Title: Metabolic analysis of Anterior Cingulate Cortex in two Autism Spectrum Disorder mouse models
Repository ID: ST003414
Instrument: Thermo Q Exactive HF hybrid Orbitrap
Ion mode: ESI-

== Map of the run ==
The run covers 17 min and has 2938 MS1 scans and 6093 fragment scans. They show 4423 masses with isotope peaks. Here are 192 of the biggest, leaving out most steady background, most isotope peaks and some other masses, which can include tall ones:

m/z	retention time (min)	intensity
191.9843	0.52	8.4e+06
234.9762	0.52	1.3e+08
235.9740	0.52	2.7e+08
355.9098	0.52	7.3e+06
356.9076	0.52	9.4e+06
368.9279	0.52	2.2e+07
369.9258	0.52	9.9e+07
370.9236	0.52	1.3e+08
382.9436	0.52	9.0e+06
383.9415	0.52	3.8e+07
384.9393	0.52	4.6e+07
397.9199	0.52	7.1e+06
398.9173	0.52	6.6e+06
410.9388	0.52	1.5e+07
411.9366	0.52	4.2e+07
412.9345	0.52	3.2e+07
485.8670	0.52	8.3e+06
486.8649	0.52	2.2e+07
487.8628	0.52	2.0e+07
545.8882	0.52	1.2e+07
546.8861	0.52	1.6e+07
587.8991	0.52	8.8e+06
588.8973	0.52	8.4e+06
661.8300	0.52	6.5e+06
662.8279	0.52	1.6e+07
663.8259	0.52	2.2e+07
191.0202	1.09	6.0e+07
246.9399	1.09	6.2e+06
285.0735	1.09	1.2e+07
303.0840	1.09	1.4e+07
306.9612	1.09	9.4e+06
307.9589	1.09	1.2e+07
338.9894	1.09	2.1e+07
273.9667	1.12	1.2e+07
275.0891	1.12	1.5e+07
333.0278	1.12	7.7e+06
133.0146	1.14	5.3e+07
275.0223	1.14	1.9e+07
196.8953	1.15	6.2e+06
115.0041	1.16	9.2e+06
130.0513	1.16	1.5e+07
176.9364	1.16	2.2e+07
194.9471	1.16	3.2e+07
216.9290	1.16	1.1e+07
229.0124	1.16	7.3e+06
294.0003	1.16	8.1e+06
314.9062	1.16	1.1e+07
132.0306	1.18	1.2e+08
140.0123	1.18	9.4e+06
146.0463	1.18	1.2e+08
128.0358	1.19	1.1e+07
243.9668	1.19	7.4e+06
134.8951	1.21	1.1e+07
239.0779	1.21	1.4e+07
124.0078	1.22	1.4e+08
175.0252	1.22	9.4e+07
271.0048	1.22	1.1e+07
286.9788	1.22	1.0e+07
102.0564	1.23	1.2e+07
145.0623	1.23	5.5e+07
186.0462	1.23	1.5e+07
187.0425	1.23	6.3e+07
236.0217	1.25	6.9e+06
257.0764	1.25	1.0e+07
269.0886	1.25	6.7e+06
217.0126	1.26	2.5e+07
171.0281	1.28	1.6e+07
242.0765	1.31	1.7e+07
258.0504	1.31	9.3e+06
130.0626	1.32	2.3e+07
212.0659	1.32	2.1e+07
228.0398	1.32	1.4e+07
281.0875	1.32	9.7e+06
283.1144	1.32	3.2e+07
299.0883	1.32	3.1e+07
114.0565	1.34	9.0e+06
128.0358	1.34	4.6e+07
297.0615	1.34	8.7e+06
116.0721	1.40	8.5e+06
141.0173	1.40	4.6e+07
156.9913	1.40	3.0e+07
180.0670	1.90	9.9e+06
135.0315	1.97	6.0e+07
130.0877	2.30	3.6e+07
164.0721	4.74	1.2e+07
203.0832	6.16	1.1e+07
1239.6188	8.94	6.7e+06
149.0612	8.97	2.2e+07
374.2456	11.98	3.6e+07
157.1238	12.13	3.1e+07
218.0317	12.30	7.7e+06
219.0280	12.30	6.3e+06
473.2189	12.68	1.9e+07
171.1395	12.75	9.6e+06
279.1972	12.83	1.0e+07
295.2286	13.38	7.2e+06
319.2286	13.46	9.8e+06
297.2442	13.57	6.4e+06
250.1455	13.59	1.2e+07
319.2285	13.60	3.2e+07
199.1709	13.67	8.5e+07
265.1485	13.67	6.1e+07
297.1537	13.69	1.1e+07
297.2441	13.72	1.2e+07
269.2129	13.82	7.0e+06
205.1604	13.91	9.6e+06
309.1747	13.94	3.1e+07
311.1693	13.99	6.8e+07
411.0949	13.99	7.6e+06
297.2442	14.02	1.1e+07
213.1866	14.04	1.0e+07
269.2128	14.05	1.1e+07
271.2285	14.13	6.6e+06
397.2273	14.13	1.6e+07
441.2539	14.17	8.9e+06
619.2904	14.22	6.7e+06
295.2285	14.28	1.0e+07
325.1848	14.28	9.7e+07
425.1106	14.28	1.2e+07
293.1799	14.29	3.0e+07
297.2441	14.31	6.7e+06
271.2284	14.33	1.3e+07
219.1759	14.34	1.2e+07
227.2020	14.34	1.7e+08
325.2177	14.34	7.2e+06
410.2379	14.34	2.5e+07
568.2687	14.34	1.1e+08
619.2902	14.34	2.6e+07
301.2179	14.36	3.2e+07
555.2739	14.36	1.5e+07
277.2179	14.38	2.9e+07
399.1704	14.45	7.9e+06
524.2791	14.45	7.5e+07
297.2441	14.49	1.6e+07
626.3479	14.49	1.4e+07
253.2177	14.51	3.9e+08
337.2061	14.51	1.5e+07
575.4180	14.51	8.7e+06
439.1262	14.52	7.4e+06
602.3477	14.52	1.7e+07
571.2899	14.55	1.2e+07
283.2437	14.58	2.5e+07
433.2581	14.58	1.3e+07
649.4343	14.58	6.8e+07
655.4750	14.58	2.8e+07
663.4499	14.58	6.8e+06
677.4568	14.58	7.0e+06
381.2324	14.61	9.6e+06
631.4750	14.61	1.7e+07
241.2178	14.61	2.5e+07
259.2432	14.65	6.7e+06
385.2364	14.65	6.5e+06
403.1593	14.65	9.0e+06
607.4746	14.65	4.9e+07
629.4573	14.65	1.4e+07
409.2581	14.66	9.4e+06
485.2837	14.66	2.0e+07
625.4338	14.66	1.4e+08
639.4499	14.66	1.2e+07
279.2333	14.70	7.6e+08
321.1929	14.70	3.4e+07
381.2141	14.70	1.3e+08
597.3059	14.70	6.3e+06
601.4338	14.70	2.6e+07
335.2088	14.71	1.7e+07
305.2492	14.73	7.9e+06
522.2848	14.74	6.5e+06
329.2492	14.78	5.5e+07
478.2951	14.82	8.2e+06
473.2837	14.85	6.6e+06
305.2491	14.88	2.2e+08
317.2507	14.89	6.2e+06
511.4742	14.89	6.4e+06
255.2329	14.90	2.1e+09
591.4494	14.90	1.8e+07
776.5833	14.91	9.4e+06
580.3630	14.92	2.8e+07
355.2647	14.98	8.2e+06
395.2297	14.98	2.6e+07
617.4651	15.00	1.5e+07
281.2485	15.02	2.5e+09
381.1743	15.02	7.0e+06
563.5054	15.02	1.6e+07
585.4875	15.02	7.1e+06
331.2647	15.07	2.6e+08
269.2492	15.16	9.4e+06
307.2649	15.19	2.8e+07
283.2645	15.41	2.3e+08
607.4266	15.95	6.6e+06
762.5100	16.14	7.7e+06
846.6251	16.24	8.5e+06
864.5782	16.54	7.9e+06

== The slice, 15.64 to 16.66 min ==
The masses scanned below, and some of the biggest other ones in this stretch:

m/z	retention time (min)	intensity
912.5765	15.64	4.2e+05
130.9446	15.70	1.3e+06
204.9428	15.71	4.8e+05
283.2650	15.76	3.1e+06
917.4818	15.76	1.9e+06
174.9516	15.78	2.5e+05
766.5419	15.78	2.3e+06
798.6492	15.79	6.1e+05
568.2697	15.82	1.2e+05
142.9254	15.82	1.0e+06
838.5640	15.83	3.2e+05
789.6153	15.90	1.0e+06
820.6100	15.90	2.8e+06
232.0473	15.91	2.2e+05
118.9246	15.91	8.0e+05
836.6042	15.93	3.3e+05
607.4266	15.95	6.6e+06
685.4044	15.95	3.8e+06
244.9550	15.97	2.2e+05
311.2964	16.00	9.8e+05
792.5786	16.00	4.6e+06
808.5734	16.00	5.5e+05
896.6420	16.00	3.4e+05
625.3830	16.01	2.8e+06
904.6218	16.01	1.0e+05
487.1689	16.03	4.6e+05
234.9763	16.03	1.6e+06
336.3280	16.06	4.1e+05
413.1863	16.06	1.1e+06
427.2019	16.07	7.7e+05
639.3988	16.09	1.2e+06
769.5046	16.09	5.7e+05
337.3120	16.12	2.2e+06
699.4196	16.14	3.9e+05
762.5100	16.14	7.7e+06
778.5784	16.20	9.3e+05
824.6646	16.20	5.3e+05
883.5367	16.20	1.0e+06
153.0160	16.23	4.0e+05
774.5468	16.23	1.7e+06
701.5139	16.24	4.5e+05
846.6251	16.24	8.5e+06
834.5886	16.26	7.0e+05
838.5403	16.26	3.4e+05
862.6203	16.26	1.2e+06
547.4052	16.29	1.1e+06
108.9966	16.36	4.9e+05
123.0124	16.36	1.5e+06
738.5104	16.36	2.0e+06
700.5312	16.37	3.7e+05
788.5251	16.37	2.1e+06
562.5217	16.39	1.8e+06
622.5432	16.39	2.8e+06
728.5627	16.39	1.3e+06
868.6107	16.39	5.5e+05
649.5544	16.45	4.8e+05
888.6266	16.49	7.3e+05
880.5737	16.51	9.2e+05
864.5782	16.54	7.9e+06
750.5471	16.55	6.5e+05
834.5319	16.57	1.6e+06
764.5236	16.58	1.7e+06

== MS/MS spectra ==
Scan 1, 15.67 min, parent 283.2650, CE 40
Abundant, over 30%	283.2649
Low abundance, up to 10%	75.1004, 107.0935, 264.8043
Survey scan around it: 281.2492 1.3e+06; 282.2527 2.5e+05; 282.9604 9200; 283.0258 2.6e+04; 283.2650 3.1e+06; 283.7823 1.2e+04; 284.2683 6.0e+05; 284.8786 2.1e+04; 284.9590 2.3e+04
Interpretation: Composition C18H35O2-; not identified further.

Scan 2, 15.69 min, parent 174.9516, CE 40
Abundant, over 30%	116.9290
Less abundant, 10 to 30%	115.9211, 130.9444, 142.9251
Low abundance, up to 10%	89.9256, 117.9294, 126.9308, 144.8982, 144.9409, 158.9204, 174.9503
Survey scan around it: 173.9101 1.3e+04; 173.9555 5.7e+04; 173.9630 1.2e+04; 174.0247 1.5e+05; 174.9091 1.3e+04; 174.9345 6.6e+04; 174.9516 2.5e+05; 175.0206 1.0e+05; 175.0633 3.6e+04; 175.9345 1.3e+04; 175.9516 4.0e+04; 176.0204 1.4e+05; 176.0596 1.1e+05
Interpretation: Reads as inorganic or metal-containing ion. Confidence 0.80.

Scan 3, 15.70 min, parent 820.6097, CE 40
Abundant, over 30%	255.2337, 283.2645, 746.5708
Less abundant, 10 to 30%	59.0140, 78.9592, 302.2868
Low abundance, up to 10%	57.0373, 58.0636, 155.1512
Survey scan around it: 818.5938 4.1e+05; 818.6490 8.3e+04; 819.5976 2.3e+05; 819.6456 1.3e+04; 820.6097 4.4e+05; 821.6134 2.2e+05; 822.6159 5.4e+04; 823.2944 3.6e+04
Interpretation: Level 3: PC 16:0_18:0 | C42H84NO8P | [M+CH3COO]-. Branching and the place of the chain on the backbone are not determined.
Peak assignments: 59.0140: C2H3O2-; 78.9592: O3P-; 255.2337: C16H31O2-; 283.2645: C18H35O2-; 302.2868: C21H36N-; 746.5708: C41H81NO8P- (C3H6O2 lost)

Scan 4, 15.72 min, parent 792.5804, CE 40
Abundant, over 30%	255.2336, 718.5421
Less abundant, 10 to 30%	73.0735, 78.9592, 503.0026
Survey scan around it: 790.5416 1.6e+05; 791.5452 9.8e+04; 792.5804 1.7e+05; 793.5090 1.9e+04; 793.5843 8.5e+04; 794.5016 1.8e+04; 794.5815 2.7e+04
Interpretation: Fragments are those of a phosphatidylcholine. Mass fits PC 16:0_16:0, C40H80NO8P, as [M+CH3COO]-. The spectrum gives chain length, not branching or attachment site.
Peak assignments: 78.9592: O3P-; 255.2336: C16H31O2-; 718.5421: C39H77NO8P- (C3H6O2 lost)

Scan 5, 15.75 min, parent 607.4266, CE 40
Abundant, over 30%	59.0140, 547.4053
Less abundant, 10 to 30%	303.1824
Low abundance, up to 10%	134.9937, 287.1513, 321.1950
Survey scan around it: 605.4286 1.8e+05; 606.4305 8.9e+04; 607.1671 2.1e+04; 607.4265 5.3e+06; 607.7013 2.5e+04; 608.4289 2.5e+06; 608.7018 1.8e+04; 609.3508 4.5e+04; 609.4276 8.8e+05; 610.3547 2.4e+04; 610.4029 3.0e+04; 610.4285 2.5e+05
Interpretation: Precursor loses C2H4O2 to 547.4053. Formula candidates: C32H63O8S-, score 0.14.

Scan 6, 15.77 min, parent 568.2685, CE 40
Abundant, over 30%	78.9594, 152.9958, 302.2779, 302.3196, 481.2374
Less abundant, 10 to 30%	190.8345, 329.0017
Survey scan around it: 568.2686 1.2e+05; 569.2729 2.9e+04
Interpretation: Probably LPS 22:6, C28H44NO9P, as [M-H]-. This scan alone may not settle the call. Confidence 0.75.
Peak assignments: 78.9594: O3P-; 152.9958: C3H6O5P-; 481.2374: C25H38O7P- (C3H5NO2 lost)

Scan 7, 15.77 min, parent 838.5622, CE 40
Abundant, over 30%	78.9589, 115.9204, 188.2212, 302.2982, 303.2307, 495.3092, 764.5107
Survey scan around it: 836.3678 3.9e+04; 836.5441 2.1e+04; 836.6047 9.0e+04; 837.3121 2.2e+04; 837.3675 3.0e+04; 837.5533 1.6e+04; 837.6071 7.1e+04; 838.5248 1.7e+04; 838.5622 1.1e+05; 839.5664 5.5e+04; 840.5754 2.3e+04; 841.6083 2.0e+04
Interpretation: Tentative composition C46H81NO10P-.

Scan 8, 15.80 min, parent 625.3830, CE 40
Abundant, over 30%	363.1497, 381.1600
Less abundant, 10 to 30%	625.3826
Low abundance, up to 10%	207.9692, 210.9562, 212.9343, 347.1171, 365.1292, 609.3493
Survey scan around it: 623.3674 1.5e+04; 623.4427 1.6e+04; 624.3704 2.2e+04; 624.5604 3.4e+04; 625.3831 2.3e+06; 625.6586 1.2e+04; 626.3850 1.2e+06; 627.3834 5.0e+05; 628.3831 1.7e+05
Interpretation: Formula candidates: C31H61O8S2-, score 0.84. If right, neutral C31H62O8S2, [M-H]-. Under C31H61O8S2-: assigned ions: 381.1600 C16H29O8S-, 365.1292 C15H25O8S-, 363.1497 C16H27O7S-, 210.9562 C4H3O8S-.

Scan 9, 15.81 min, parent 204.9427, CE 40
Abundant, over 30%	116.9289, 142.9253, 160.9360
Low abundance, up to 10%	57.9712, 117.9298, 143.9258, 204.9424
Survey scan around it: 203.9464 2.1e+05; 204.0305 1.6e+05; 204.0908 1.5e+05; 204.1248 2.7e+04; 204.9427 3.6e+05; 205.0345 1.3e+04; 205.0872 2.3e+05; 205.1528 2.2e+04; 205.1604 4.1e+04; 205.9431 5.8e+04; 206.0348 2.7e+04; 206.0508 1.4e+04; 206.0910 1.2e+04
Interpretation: Reads as inorganic or metal-containing ion. Confidence 0.80.

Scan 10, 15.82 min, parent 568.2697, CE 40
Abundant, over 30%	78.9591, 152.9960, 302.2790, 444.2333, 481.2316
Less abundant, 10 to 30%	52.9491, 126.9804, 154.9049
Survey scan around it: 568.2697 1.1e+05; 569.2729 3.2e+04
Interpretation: A weak lead: LPS 22:6, C28H44NO9P, [M-H]-. Confidence 0.59.
Peak assignments: 78.9591: O3P-; 126.9804: CH4O5P-; 152.9960: C3H6O5P-; 444.2333: C25H35NO4P-

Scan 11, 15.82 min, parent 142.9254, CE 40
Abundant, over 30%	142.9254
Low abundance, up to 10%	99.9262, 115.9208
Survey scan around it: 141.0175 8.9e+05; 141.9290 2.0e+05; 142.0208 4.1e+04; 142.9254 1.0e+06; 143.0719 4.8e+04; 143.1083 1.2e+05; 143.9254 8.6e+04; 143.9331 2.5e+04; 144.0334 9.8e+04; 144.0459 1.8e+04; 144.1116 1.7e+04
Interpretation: Tentative composition C3BrN2-.

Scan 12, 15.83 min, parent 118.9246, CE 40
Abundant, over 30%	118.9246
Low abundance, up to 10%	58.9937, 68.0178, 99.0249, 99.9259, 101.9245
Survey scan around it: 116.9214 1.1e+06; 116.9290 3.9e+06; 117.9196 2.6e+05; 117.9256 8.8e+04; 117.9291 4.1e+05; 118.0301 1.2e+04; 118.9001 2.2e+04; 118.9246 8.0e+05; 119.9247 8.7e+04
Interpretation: Reads as inorganic or metal-containing ion. This scan alone may not settle the call. Confidence 0.78.

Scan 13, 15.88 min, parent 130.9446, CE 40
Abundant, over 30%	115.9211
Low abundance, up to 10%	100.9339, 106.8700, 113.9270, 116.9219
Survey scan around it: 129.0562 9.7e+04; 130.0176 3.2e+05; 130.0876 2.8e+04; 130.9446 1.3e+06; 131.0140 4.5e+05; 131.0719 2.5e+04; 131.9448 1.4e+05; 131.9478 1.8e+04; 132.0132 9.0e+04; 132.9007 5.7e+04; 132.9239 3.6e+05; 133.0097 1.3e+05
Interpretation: Reads as inorganic or metal-containing ion. Confidence 0.80.

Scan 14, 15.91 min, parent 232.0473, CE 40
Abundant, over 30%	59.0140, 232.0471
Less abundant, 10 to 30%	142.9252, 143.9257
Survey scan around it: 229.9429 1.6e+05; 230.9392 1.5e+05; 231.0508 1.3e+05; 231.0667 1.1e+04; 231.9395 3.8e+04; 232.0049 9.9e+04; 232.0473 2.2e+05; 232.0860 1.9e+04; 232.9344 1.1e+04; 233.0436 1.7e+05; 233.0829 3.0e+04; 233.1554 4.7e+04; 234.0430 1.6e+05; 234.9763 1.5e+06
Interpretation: Tentative composition C8H10NO7-. This scan alone may not settle the call. Confidence 0.78.
Peak assignments: 59.0140: C2H3O2-; 232.0471: C8H10NO7- (precursor)
Structure candidates for C8H11NO7 [M-H]-, most likely first: 2,3-diacetyloxy-4-amino-4-oxobutanoic acid, CC(=O)OC(C(N)=O)C(OC(C)=O)C(=O)O (0.17); CC(=O)OC1COC2C(O[N+](=O)[O-])COC12 (0.04); something else (0.79)

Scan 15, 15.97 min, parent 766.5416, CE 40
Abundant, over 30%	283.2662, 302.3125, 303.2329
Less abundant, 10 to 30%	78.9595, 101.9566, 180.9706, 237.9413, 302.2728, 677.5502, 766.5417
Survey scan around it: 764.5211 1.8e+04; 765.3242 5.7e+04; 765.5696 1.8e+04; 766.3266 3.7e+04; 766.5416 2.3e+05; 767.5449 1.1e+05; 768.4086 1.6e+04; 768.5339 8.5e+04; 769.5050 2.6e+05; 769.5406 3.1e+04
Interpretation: Ion C43H77NO8P-, likely [M-H]- of C43H78NO8P; structure open. Confidence 0.96. Likely class: Glycerophospholipids.
Peak assignments: 78.9595: O3P-; 303.2329: C20H31O2-; 766.5417: C43H77NO8P- (precursor)

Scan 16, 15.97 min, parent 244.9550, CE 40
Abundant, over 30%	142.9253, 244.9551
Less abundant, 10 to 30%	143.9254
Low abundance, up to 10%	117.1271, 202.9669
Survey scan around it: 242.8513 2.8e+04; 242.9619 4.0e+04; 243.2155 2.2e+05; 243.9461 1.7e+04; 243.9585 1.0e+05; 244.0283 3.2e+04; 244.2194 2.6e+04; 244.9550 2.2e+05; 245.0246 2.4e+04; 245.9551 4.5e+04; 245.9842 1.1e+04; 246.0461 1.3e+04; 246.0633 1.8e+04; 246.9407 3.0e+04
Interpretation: Reads as inorganic or metal-containing ion. Confidence 0.65.

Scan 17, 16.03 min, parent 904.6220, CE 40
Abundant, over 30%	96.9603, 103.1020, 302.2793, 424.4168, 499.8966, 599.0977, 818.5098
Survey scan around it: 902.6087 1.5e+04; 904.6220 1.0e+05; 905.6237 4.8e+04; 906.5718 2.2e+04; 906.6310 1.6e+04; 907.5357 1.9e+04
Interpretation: Tentative composition C48H90NO12S-. Confidence 0.55.
Peak assignments: 96.9603: HO4S-; 424.4168: C27H54NO2-; 818.5098: C42H76NO12S- (C6H14 lost)

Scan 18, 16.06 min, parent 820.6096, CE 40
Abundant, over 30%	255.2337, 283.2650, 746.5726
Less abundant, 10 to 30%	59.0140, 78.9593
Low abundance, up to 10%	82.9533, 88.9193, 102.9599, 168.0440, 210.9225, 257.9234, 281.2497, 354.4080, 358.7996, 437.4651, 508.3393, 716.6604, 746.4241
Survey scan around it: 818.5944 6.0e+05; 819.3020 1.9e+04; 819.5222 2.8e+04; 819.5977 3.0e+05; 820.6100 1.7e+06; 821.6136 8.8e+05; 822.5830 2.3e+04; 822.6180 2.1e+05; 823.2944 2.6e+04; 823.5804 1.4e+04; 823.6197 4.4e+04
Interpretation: phosphatidylcholine; PC 16:0_18:0; C42H84NO8P; [M+CH3COO]-. Branching and the place of the chain on the backbone are not determined.
Peak assignments: 59.0140: C2H3O2-; 78.9593: O3P-; 168.0440: C4H11NO4P-; 255.2337: C16H31O2-; 283.2650: C18H35O2-; 746.5726: C41H81NO8P- (C3H6O2 lost)

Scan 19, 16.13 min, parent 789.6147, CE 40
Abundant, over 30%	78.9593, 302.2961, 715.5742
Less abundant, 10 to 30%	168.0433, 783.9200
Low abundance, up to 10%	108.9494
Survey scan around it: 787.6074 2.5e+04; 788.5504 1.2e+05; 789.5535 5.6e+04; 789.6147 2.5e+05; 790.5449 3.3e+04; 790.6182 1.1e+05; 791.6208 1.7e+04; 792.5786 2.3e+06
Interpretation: Lipid SM 36:1;O2 (C41H83N2O6P, [M+CH3COO]-); chains and positions are not fixed. Confidence 0.97.
Peak assignments: 78.9593: O3P-; 168.0433: C4H11NO4P-

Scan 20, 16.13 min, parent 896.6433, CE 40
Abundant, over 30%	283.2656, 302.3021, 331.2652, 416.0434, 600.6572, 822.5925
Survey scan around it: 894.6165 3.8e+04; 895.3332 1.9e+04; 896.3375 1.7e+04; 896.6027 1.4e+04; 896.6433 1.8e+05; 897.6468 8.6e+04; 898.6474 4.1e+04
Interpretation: Tentative composition C50H91NO10P-.

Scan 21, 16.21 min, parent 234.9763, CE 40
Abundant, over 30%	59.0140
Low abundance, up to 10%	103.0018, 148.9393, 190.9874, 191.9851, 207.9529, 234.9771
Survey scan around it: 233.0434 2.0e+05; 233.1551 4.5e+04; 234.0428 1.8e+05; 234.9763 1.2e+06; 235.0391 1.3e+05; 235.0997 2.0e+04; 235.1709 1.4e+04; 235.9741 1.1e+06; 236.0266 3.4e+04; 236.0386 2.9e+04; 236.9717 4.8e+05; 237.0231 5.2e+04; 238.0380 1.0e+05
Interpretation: Formula candidates: C6H4ClN2O6-, score 0.10.

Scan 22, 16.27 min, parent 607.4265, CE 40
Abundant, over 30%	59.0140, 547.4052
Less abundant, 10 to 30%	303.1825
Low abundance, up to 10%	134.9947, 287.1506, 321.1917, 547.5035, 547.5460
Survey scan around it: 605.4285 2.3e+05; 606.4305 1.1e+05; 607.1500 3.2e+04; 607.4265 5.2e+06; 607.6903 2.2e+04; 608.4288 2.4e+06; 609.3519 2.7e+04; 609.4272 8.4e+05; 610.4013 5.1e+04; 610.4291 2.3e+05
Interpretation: Precursor loses C2H4O2 to 547.4052. Formula candidates: C32H65O6P2-, score 0.39; C32H63O8S-, score 0.14.

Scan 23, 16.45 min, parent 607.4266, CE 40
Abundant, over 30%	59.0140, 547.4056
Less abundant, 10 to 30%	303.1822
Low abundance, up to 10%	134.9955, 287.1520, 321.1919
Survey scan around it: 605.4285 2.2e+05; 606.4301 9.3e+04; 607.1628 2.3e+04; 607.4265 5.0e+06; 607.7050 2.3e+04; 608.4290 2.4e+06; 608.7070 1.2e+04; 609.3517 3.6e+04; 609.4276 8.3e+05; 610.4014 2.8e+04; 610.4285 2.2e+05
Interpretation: Precursor loses C2H4O2 to 547.4056.

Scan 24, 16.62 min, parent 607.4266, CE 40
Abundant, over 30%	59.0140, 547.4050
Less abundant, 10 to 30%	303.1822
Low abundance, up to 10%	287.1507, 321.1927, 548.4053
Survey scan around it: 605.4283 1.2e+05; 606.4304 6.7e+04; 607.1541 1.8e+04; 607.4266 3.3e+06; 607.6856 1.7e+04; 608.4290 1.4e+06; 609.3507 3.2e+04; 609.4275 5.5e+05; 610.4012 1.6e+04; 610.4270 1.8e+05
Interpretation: Precursor loses C2H4O2 to 547.4050. Formula candidates: C32H63O8S-, score 0.88. Under C32H63O8S-: peaks explained: 547.4050 C30H59O6S-, 321.1927 C15H29O7-, 303.1822 C15H27O6-, 59.0140 C2H3O2-.

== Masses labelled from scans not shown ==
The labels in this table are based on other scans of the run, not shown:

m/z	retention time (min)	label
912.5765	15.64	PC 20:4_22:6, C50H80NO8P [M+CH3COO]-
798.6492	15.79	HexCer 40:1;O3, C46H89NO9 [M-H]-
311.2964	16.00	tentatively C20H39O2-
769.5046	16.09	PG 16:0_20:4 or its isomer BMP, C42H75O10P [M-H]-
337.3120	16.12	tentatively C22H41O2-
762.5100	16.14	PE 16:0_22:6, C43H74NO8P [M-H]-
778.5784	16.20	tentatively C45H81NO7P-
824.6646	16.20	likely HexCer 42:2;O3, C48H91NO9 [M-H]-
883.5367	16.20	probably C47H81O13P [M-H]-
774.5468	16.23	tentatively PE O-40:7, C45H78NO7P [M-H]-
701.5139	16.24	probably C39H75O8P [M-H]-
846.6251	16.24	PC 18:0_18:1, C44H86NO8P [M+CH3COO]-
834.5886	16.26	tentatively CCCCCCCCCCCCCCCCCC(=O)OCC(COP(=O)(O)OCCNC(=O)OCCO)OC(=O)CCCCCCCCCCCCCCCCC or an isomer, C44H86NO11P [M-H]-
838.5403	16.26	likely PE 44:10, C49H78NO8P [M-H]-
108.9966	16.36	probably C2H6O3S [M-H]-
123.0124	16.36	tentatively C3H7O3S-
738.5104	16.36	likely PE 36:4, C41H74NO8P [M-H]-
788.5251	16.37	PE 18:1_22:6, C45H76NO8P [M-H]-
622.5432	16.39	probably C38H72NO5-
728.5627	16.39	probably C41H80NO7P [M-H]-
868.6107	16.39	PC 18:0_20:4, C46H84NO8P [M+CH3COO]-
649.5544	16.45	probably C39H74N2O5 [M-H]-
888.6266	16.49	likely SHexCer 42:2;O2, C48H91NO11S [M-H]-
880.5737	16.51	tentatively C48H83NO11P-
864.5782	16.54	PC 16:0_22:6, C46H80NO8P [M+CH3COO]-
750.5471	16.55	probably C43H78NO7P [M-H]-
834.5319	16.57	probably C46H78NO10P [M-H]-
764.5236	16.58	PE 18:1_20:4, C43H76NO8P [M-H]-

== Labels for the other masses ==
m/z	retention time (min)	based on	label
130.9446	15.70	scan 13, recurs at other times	probably an inorganic or metal-containing ion (perhaps background, or a peak's tail)
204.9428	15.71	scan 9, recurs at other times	probably an inorganic or metal-containing ion (perhaps background, or a peak's tail)
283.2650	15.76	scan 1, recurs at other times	probably C18H35O2- (perhaps background, or a peak's tail)
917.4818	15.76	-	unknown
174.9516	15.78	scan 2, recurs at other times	probably an inorganic or metal-containing ion (perhaps background, or a peak's tail)
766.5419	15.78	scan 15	probably C43H78NO8P [M-H]-
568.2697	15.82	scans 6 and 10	likely LPS 22:6, C28H44NO9P [M-H]-
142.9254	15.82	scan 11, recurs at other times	tentatively C3BrN2- (perhaps background, or a peak's tail)
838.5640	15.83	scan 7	tentatively C46H81NO10P-
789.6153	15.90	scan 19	SM 36:1;O2, C41H83N2O6P [M+CH3COO]-
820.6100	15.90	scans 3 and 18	PC 16:0_18:0, C42H84NO8P [M+CH3COO]-
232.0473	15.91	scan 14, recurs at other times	tentatively C8H10NO7- (perhaps background, or a peak's tail)
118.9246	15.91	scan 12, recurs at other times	probably an inorganic or metal-containing ion (perhaps background, or a peak's tail)
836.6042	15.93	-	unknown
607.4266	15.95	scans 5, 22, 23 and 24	unknown
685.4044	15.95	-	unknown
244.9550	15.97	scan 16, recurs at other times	probably an inorganic or metal-containing ion (perhaps background, or a peak's tail)
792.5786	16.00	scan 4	PC 16:0_16:0, C40H80NO8P [M+CH3COO]-
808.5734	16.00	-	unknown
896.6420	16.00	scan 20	tentatively C50H91NO10P-
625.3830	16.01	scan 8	unknown
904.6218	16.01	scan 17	tentatively C48H90NO12S-
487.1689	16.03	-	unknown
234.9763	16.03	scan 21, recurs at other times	unknown (perhaps background, or a peak's tail)
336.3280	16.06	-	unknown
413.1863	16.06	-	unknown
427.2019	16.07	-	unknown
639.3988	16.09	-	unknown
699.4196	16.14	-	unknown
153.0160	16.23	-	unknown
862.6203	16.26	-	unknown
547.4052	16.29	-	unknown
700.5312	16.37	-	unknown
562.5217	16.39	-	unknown